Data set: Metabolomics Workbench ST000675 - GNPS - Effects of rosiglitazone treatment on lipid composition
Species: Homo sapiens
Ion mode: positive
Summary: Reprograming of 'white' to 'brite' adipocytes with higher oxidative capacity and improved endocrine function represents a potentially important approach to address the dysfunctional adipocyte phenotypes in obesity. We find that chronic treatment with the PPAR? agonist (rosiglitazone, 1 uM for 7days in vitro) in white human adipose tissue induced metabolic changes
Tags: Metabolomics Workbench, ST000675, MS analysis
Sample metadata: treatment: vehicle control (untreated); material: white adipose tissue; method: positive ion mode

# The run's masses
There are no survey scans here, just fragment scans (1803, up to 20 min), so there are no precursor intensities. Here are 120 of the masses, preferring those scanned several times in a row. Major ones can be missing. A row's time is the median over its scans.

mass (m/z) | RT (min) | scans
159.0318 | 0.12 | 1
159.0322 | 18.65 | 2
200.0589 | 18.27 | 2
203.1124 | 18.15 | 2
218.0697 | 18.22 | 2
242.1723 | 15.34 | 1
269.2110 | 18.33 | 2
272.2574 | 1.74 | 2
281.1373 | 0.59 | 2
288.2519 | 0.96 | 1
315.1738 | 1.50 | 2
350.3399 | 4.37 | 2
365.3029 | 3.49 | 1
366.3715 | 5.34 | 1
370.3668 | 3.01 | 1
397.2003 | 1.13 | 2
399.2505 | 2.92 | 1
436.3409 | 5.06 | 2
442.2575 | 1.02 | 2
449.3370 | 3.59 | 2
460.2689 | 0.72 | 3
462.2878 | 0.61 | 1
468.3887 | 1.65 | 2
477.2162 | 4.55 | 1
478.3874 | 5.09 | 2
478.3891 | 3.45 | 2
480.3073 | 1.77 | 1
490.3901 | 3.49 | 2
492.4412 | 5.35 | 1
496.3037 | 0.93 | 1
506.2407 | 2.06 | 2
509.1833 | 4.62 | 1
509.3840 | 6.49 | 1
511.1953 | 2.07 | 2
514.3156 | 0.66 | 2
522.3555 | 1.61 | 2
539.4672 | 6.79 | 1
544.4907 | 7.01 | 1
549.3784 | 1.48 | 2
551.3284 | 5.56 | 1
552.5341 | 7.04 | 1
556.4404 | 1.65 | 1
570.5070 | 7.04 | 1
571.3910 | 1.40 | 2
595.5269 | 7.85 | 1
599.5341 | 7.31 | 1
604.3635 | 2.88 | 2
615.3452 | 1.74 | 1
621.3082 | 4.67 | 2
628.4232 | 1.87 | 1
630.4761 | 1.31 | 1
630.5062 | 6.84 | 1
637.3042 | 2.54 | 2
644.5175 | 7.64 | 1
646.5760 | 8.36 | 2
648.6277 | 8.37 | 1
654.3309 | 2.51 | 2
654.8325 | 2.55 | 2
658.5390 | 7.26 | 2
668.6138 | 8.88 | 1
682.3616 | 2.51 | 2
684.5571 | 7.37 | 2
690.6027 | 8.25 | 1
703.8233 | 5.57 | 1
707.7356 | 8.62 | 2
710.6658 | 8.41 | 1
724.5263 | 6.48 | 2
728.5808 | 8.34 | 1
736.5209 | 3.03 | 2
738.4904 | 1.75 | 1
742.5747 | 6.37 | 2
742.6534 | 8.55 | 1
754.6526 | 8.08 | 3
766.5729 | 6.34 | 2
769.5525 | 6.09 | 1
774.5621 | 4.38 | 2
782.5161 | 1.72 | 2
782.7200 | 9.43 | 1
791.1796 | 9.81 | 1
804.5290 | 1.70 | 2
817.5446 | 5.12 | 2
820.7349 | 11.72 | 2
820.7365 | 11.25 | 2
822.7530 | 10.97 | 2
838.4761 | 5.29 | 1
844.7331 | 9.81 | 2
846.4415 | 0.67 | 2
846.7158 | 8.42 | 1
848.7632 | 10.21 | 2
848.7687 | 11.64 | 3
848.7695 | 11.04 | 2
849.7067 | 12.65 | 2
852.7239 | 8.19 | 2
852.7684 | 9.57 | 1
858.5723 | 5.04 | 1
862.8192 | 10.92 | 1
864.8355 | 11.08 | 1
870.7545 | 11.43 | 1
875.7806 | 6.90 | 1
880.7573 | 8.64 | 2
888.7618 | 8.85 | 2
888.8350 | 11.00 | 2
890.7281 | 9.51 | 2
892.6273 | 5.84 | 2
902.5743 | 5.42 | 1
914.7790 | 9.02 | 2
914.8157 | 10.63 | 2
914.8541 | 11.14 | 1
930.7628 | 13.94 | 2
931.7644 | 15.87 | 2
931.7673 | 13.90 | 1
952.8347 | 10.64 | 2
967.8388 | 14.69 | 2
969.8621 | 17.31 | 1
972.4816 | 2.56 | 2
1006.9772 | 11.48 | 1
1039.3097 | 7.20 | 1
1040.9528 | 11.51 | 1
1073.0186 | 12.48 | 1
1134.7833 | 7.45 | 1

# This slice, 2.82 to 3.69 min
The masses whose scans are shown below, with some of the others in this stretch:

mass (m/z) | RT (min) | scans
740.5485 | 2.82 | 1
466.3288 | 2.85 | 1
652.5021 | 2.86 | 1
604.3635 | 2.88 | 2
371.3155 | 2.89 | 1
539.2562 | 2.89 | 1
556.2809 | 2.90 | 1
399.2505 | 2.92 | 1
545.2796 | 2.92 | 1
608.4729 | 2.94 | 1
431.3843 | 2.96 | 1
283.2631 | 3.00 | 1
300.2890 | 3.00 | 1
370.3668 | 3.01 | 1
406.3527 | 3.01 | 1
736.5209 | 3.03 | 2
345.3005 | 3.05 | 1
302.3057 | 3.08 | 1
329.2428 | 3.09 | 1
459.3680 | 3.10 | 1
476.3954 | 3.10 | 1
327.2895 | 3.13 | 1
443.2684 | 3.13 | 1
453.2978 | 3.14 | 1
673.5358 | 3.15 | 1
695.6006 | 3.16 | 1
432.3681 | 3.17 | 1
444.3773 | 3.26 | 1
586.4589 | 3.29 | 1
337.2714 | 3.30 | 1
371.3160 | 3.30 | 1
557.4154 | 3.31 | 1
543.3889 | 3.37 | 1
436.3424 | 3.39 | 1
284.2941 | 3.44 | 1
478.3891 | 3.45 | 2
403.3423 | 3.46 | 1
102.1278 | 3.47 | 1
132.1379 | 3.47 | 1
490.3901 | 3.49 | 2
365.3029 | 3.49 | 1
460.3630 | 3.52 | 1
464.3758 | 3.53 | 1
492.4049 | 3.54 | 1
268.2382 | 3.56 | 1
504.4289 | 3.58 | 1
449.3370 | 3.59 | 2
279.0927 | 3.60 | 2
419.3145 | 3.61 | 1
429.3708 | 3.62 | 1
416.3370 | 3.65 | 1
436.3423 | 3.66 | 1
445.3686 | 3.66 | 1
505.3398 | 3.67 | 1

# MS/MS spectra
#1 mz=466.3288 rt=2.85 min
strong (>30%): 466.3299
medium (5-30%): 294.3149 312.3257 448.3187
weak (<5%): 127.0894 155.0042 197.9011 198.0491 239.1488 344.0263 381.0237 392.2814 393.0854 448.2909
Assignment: Likely formula C23H48NO6P ([M+H]+, ion C23H49NO6P+). Class: Glycerophospholipids.

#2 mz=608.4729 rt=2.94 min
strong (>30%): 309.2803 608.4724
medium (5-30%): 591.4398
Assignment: Likely formula C32H62O9 ([M+NH4]+, ion C32H66NO9+). Class: Fatty Acyls.
Candidates for C32H62O9 [M+NH4]+, with the chance of each:
  CCCCCCCCC=CCCCCCCCC(=O)OCCOCCOCCOCCOCCOCCOCCO (in silico): 0.16
  something else: 0.84

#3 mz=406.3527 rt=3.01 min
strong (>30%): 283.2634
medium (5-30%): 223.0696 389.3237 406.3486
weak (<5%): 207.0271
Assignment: Ion formula probably C22H48NO5+. Some main peaks are unassigned, so the spectrum may be mixed.

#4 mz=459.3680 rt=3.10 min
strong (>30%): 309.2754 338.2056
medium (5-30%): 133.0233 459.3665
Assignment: Ion formula probably C26H51O6+.

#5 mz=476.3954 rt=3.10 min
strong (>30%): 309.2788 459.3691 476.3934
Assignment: Neutral losses: NH3 to 459.3691. Composition C26H54NO6+; not identified further. This scan alone may not settle the call. Some main peaks are unassigned, so the spectrum may be mixed.

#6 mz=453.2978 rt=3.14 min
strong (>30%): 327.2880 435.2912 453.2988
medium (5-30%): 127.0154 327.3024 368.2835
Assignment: Likely formula C22H45O7P ([M+H]+, ion C22H46O7P+).
Candidates for C22H45O7P [M+H]+, with the chance of each:
  CCCCCCCCCCCCCCCCC(=O)OCC(O)COP(=O)(OC)OC (in silico): 0.15
  something else: 0.85

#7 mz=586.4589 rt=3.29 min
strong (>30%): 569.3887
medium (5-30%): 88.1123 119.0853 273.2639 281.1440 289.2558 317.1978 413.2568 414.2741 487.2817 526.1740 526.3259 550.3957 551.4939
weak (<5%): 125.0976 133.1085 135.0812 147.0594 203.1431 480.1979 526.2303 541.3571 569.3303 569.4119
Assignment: Small ions: 119.0853 C9H11+, 88.1123 C5H14N+.

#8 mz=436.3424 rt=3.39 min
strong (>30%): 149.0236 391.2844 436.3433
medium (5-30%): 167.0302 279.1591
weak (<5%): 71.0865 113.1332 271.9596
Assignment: Likely formula C26H42O4 ([M+NH4]+, ion C26H46NO4+). Class: Benzene and substituted derivatives.

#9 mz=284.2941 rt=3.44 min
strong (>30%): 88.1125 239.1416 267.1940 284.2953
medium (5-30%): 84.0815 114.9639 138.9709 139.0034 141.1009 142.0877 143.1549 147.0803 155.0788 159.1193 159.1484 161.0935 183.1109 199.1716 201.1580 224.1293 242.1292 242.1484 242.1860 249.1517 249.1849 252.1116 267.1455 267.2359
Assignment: Ion formula probably C18H38NO+.

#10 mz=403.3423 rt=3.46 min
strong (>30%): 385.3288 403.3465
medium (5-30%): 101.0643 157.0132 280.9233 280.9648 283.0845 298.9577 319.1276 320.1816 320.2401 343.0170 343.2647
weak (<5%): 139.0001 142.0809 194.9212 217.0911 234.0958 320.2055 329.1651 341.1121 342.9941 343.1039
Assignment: Ion formula probably C23H47O5+. This scan alone may not settle the call.

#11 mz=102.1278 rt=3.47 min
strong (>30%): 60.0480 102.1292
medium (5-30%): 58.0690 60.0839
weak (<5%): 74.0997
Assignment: Ion formula probably C6H16N+.

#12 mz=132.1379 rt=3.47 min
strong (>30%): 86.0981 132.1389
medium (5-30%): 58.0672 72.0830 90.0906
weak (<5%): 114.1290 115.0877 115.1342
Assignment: Neutral losses: C3H6 to 90.0906. Ion formula probably C7H18NO+. This spectrum alone may not be enough to confirm it.

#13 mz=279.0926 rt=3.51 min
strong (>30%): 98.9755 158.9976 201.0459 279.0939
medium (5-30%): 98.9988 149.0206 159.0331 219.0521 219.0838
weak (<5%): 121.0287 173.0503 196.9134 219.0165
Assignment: Neutral losses: C6H6 to 201.0459. Triphenylphosphine oxide, O=P(c1ccccc1)(c1ccccc1)c1ccccc1 or a close isomer (C18H15OP, [M+H]+).

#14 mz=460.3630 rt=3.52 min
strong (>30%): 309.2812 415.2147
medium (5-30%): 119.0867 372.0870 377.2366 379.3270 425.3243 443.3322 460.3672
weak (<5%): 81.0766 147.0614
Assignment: Ion formula probably C25H50NO6+. This spectrum alone may not be enough to confirm it.

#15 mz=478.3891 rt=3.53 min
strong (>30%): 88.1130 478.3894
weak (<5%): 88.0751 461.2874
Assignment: Composition C29H52NO4+; not identified further.

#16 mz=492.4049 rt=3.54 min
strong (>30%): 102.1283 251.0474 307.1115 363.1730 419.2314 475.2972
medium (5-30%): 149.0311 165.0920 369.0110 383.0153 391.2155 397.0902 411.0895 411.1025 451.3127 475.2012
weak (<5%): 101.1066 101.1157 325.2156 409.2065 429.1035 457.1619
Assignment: Small ions: 165.0920 C10H13O2+, 102.1283 C6H16N+.

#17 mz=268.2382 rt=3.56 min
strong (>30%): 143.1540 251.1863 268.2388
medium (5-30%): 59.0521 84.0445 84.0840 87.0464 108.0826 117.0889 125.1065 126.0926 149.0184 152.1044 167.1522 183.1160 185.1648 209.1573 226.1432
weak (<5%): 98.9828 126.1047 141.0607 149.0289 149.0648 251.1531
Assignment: Small ions: 143.1540 C8H19N2+, 84.0445 C4H6NO+.

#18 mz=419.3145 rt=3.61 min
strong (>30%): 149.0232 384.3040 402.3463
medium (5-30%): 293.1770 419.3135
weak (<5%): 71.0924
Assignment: Ion formula probably C26H43O4+. Another ion of the same compound would help confirm this.

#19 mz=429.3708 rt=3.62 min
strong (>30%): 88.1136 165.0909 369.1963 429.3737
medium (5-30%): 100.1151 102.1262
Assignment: Ion formula probably C29H49O2+.

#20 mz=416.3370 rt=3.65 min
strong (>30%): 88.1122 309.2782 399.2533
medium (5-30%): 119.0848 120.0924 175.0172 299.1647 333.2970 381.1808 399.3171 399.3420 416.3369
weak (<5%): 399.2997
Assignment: Small ions: 119.0848 C9H11+, 88.1122 C5H14N+.

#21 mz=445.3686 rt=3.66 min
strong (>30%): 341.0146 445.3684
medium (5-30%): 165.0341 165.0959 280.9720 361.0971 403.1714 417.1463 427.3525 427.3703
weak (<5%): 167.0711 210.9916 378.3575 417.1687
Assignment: Ion formula probably C29H49O3+. This scan alone may not settle the call.

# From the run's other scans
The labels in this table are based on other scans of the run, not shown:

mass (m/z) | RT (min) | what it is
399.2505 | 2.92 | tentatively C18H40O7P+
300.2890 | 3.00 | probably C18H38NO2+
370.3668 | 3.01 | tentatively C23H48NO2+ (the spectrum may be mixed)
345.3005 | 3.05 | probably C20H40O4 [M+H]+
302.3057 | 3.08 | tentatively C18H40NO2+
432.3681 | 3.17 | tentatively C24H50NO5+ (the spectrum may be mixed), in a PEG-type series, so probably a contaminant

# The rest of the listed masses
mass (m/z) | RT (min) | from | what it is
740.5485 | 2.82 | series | probably a PEG-type polymer or detergent, in a series with steps of C2H4O
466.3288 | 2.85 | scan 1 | probably C23H48NO6P [M+H]+
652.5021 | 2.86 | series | probably a PEG-type polymer or detergent, in a series with steps of C2H4O
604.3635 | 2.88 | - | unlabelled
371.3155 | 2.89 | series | probably a PEG-type polymer or detergent, in a series with steps of C2H4O
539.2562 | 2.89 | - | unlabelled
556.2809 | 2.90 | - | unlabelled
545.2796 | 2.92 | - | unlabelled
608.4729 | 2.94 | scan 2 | probably C32H62O9 [M+NH4]+, in a PEG-type series, so probably a contaminant
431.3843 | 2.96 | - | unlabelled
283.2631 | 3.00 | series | probably a PEG-type polymer or detergent, in a series with steps of C2H4O
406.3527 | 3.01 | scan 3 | tentatively C22H48NO5+ (the spectrum may be mixed)
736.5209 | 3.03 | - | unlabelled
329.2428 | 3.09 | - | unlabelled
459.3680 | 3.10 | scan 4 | tentatively C26H51O6+, in a PEG-type series, so probably a contaminant
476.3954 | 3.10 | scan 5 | probably C26H54NO6+ (the spectrum may be mixed), in a PEG-type series, so probably a contaminant
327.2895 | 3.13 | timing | probably [M+H-H2O]+ of the molecule that gives 345.3005 (C20H40O4)
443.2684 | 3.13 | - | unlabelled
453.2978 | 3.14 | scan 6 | probably C22H45O7P [M+H]+
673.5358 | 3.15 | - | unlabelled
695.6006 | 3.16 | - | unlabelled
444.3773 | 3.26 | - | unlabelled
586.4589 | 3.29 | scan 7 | unlabelled
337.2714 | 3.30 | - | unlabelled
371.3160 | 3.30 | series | probably a PEG-type polymer or detergent, in a series with steps of C2H4O
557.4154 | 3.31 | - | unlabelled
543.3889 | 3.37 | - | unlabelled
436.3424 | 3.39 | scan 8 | probably C26H42O4 [M+NH4]+
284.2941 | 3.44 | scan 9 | tentatively C18H38NO+
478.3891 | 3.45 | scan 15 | C29H52NO4+
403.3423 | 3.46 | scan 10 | tentatively C23H47O5+
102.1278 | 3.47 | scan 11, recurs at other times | tentatively C6H16N+ (perhaps background, or a peak's tail)
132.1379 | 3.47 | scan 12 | tentatively C7H18NO+
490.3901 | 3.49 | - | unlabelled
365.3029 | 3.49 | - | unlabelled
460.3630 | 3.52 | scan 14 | tentatively C25H50NO6+
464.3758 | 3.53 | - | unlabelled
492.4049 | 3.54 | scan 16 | unlabelled
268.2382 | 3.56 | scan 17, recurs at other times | unlabelled (perhaps background, or a peak's tail)
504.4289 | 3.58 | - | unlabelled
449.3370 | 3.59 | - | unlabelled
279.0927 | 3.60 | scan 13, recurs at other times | likely Triphenylphosphine oxide or an isomer, C18H15OP [M+H]+, usually a lab contaminant (perhaps background, or a peak's tail)
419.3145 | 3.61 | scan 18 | tentatively C26H43O4+
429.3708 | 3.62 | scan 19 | tentatively C29H49O2+
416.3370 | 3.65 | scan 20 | unlabelled
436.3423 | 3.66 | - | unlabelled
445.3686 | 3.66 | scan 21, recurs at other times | tentatively C29H49O3+ (perhaps background, or a peak's tail)
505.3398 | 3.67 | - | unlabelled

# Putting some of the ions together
- At 3.05 min, 2 masses probably come from one molecule, C20H40O4: 345.3005 [M+H]+ and 327.2895 [M+H-H2O]+.